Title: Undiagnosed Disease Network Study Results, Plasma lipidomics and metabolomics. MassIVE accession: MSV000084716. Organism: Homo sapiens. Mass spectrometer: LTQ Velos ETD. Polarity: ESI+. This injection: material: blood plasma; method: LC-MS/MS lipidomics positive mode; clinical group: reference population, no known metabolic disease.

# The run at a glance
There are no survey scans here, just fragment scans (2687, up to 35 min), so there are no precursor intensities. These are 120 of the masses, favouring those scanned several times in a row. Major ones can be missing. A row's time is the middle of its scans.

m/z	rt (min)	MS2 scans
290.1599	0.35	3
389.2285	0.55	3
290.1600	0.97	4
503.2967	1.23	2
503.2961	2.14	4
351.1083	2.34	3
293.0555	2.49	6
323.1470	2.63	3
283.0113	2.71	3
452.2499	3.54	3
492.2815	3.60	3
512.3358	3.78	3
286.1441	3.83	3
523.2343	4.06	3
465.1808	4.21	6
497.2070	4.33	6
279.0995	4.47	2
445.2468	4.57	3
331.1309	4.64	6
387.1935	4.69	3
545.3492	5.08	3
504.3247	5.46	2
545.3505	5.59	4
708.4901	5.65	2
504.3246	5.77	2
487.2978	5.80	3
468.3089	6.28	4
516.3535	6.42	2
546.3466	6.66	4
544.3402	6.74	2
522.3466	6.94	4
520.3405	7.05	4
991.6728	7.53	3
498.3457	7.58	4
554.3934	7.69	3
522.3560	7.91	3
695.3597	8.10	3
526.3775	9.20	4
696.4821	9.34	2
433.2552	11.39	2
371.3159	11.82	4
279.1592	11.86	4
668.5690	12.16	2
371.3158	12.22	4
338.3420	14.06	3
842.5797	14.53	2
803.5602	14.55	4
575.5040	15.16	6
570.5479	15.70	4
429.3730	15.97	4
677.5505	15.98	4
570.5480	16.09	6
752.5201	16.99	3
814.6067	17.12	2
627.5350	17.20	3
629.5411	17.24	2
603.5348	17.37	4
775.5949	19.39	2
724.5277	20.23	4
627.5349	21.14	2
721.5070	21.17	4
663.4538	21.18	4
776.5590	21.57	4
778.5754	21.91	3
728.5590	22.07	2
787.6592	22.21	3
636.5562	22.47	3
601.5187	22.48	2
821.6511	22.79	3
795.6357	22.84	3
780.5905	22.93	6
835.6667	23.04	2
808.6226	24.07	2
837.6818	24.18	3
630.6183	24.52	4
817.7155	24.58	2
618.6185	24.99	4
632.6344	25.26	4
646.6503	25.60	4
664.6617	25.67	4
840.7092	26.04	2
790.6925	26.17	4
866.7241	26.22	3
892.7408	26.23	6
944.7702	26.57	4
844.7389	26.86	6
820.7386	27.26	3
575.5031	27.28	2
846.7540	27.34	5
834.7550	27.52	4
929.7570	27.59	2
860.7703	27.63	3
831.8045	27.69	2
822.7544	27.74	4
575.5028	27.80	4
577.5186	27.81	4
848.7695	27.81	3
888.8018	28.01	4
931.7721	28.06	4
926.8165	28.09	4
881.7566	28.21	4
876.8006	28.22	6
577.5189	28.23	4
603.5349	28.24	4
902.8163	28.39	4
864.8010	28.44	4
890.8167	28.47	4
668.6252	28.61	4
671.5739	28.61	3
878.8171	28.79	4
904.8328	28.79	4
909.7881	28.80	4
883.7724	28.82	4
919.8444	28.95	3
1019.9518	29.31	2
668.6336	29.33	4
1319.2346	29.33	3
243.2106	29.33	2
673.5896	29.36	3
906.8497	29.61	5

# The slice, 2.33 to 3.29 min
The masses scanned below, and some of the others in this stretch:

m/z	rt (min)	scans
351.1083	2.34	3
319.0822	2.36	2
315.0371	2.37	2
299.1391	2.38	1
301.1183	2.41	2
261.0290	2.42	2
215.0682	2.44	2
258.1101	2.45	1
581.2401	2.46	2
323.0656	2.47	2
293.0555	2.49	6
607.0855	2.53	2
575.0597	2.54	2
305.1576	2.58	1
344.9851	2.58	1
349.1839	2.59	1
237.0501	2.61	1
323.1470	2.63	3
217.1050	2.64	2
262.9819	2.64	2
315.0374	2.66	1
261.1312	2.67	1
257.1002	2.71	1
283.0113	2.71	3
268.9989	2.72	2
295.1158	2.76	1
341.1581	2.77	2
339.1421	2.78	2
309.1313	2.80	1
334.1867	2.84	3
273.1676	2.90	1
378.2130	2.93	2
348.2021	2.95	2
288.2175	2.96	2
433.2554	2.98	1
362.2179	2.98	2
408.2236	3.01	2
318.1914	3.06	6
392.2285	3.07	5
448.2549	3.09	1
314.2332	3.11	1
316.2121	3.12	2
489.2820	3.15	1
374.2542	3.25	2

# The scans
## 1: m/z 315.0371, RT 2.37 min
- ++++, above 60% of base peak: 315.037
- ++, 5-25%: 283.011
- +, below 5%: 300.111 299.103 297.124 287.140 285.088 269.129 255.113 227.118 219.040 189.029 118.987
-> Tentative composition C7H18NaO8P2+. (p = 0.65).
Annotated peaks: m/z 118.987 CH5NaO3P+; m/z 189.029 C5H11NaO4P+; m/z 219.040 C6H13NaO5P+; m/z 283.011 C6H14NaO7P2+; m/z 315.037 precursor

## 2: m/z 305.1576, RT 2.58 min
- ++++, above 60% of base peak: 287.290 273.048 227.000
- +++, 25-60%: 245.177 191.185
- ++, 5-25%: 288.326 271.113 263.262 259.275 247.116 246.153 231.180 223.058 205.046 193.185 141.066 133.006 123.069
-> Composition C12H26NaO7+; not identified further. Another ion of the same compound would help confirm this. Much of the strong signal is not assigned to this ion.

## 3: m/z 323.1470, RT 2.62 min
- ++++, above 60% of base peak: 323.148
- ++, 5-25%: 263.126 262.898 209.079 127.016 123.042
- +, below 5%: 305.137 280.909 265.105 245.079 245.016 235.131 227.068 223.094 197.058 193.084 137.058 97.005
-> Tentative composition C15H24NaO6+. (p = 0.53).
Annotated peaks: m/z 123.042 C5H8NaO2+; m/z 137.058 C6H10NaO2+; m/z 193.084 C9H14NaO3+; m/z 209.079 C9H14NaO4+; m/z 223.094 C10H16NaO4+; m/z 235.131 C12H20NaO3+; m/z 263.126 C13H20NaO4+; m/z 265.105 C12H18NaO5+; m/z 305.137 C15H22NaO5+; m/z 323.148 precursor

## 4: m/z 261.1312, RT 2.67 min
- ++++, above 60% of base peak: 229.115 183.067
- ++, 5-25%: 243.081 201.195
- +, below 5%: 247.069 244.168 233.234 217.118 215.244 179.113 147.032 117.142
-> Composition C10H22NaO6+; not identified further. Another ion of the same compound would help confirm this. Much of the strong signal is not assigned to this ion.

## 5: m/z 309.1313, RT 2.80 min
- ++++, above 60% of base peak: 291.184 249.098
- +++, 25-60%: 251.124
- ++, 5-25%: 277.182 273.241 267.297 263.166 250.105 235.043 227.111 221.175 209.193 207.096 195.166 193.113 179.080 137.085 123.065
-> Composition C14H22NaO6+; not identified further. This scan alone may not settle the call. Much of the strong signal is not assigned to this ion.

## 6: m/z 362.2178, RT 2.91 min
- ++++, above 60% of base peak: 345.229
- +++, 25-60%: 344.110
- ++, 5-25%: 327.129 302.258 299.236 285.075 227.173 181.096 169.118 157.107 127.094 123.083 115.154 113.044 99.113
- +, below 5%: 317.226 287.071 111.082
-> Composition C17H32NO7+; not identified further. This scan alone may not settle the call. Much of the strong signal is not assigned to this ion.

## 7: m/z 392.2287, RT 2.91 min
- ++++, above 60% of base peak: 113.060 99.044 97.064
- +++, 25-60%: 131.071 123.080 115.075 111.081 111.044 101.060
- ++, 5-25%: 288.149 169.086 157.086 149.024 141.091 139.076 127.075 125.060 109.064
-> Tentative composition C18H34NO8+. (p = 0.64).
Annotated peaks: m/z 97.064 C6H9O+; m/z 99.044 C5H7O2+; m/z 101.060 C5H9O2+; m/z 111.044 C6H7O2+; m/z 111.081 C7H11O+; m/z 113.060 C6H9O2+; m/z 115.075 C6H11O2+; m/z 123.080 C8H11O+; m/z 125.060 C7H9O2+; m/z 127.075 C7H11O2+; m/z 131.071 C6H11O3+; m/z 139.076 C8H11O2+; m/z 141.091 C8H13O2+; m/z 149.024 C8H5O3+; m/z 157.086 C8H13O3+; m/z 169.086 C9H13O3+

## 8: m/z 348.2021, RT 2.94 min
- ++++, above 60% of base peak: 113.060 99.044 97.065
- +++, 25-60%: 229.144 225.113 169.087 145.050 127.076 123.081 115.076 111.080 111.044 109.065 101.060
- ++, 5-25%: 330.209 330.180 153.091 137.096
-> Likely formula C16H26O7 ([M+NH4]+, ion C16H30NO7+). (p = 0.79).
Annotated peaks: m/z 97.065 C6H9O+; m/z 99.044 C5H7O2+; m/z 101.060 C5H9O2+; m/z 109.065 C7H9O+; m/z 111.044 C6H7O2+; m/z 111.080 C7H11O+; m/z 113.060 C6H9O2+; m/z 115.076 C6H11O2+; m/z 123.081 C8H11O+; m/z 127.076 C7H11O2+; m/z 137.096 C9H13O+; m/z 145.050 C6H9O4+; m/z 153.091 C9H13O2+; m/z 169.087 C9H13O3+; m/z 229.144 C12H21O4+

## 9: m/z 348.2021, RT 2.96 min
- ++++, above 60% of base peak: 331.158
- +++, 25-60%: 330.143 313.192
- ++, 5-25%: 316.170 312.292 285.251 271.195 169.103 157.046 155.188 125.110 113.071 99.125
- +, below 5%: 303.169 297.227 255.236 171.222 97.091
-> Tentative composition C16H30NO7+. This scan alone may not settle the call. Much of the strong signal is not assigned to this ion.

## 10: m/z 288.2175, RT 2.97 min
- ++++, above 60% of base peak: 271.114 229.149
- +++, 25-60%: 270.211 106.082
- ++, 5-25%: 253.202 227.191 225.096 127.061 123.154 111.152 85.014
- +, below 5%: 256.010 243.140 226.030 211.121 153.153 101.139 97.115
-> Tentative composition C15H30NO4+. Much of the strong signal is not assigned to this ion.

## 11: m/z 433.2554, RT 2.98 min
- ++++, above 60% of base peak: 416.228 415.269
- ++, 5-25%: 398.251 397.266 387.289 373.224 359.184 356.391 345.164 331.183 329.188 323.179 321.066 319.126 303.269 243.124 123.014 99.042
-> Tentative composition C21H33N6O4+.

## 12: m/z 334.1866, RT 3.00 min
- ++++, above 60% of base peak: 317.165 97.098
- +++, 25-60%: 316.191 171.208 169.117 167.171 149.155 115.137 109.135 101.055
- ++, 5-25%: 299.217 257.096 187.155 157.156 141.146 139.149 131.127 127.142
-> Composition C15H28NO7+; not identified further. This scan alone may not settle the call. Much of the strong signal is not assigned to this ion.

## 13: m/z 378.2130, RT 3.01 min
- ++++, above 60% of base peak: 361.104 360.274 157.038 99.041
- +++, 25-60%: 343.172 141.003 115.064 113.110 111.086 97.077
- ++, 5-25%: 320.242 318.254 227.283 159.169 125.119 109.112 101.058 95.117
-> Tentative composition C17H32NO8+. This scan alone may not settle the call. Much of the strong signal is not assigned to this ion.

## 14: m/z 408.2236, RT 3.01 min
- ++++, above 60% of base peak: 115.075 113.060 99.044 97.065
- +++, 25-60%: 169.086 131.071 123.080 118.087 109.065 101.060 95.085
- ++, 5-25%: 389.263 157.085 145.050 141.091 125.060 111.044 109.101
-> Formula candidates: C18H34NO9+ 0.80; C19H38NO4S2+ 0.15. If C18H34NO9+: fragment formulas: 169.086 C9H13O3+, 157.085 C8H13O3+, 145.050 C6H9O4+, 141.091 C8H13O2+, 131.071 C6H11O3+, 125.060 C7H9O2+, 123.080 C8H11O+, 115.075 C6H11O2+, 113.060 C6H9O2+, 111.044 C6H7O2+, 109.101 C8H13+, 109.065 C7H9O+, 101.060 C5H9O2+, 99.044 C5H7O2+, 97.065 C6H9O+, 95.085 C7H11+.

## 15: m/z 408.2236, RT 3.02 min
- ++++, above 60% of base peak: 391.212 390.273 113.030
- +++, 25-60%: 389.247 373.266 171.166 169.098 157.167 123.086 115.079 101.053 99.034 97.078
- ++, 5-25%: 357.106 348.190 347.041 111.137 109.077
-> By mass alone: 109.077 C6H9N2+.

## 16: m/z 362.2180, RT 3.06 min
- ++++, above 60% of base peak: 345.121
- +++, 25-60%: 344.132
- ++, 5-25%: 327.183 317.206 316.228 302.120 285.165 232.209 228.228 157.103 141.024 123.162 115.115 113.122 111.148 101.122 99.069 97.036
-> Composition C17H32NO7+; not identified further. This scan alone may not settle the call. Much of the strong signal is not assigned to this ion.

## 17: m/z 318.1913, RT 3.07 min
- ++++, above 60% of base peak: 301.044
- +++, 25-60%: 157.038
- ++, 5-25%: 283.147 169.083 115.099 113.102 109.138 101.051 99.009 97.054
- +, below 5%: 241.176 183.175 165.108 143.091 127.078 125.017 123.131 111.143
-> Composition C15H28NO6+; not identified further. This scan alone may not settle the call. Much of the strong signal is not assigned to this ion.

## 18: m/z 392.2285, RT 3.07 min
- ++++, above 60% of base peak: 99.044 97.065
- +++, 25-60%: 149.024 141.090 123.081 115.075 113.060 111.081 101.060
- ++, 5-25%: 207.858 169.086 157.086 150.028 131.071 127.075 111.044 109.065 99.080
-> Tentative composition C18H34NO8+. (p = 0.64).
Annotated peaks: m/z 97.065 C6H9O+; m/z 99.044 C5H7O2+; m/z 99.080 C6H11O+; m/z 101.060 C5H9O2+; m/z 109.065 C7H9O+; m/z 111.044 C6H7O2+; m/z 111.081 C7H11O+; m/z 113.060 C6H9O2+; m/z 115.075 C6H11O2+; m/z 123.081 C8H11O+; m/z 127.075 C7H11O2+; m/z 131.071 C6H11O3+; m/z 141.090 C8H13O2+; m/z 149.024 C8H5O3+; m/z 157.086 C8H13O3+; m/z 169.086 C9H13O3+

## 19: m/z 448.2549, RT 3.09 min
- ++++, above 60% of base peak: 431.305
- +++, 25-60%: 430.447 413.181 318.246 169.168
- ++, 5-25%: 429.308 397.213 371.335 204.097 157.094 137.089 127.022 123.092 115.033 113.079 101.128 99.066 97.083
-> By mass alone: 123.092 C7H11N2+.

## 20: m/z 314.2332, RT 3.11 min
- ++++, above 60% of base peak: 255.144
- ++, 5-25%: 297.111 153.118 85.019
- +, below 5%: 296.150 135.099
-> Tentative composition C17H32NO4+. This scan alone may not settle the call.

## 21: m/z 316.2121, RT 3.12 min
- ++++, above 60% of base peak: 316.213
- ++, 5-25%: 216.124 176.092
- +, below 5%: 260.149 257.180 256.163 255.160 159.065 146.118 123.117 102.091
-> Likely formula C16H29NO5 ([M+H]+, ion C16H30NO5+). (p = 0.77).
Chance of each structure for C16H29NO5 [M+H]+: 37% COC(=O)CCC(=O)OCCN1C(C)(C)CC(O)CC1(C)C; 17% C=C(CC(=O)OC)OOCCN1C(C)(C)CC(O)CC1(C)C; 46% none of these
Annotated peaks: m/z 102.091 C5H12NO+; m/z 123.117 C9H15+; m/z 146.118 C7H16NO2+; m/z 159.065 C7H11O4+; m/z 176.092 C7H14NO4+; m/z 216.124 C10H18NO4+; m/z 316.213 precursor

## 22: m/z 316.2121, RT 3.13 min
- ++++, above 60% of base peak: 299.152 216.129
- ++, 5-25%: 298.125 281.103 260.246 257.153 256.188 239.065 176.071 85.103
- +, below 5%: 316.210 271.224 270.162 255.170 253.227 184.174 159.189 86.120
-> Tentative composition C16H30NO5+. This scan alone may not settle the call. Much of the strong signal is not assigned to this ion.

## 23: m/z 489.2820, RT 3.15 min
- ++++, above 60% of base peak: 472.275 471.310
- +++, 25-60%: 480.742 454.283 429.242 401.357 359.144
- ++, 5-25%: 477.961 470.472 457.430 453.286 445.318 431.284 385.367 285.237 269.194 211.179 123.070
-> Tentative composition C26H42NaO7+. Much of the strong signal is not assigned to this ion.

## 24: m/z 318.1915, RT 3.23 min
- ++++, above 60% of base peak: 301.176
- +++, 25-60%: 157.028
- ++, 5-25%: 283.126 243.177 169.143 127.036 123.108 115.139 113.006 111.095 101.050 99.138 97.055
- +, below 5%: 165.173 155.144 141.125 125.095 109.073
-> Composition C15H28NO6+; not identified further. This scan alone may not settle the call. Much of the strong signal is not assigned to this ion.

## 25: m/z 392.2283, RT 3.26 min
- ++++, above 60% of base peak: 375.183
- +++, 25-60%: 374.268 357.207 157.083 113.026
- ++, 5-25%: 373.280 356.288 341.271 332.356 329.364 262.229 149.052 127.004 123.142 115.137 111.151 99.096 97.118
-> Not annotated.

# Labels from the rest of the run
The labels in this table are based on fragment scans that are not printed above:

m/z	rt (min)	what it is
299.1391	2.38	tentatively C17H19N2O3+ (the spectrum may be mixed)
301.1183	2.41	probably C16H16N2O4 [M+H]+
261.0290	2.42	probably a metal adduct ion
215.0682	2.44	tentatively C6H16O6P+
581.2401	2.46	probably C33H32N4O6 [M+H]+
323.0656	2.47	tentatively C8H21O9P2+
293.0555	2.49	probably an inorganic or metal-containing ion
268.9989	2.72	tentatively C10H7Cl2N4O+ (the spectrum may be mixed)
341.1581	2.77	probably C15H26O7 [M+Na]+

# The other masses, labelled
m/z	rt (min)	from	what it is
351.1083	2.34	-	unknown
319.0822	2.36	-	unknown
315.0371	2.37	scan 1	tentatively C7H18NaO8P2+
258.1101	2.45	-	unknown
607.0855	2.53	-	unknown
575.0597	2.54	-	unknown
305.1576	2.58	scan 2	probably C12H26NaO7+ (the spectrum may be mixed)
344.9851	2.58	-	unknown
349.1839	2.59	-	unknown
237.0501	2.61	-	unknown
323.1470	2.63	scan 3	tentatively C15H24NaO6+
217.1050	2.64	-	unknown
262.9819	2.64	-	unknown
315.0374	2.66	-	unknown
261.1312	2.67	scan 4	probably C10H22NaO6+ (the spectrum may be mixed)
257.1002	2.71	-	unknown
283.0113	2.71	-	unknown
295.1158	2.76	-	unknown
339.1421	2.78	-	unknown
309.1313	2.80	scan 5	probably C14H22NaO6+ (the spectrum may be mixed)
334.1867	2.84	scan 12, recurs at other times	probably C15H28NO7+ (the spectrum may be mixed) (perhaps background, or a peak's tail)
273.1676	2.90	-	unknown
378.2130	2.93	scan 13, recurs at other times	tentatively C17H32NO8+ (the spectrum may be mixed) (perhaps background, or a peak's tail)
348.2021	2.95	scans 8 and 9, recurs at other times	probably C16H26O7 [M+NH4]+ (perhaps background, or a peak's tail)
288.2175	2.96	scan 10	tentatively C15H30NO4+ (the spectrum may be mixed)
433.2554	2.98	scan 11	tentatively C21H33N6O4+
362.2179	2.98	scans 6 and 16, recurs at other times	probably C17H32NO7+ (the spectrum may be mixed) (perhaps background, or a peak's tail)
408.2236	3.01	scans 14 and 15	unknown
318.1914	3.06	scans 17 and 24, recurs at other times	probably C15H28NO6+ (the spectrum may be mixed) (perhaps background, or a peak's tail)
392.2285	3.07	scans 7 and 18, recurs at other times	tentatively C18H34NO8+ (perhaps background, or a peak's tail)
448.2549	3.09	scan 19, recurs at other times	unknown (perhaps background, or a peak's tail)
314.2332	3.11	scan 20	tentatively C17H32NO4+
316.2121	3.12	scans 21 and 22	probably C16H29NO5 [M+H]+
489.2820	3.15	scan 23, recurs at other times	tentatively C26H42NaO7+ (the spectrum may be mixed) (perhaps background, or a peak's tail)
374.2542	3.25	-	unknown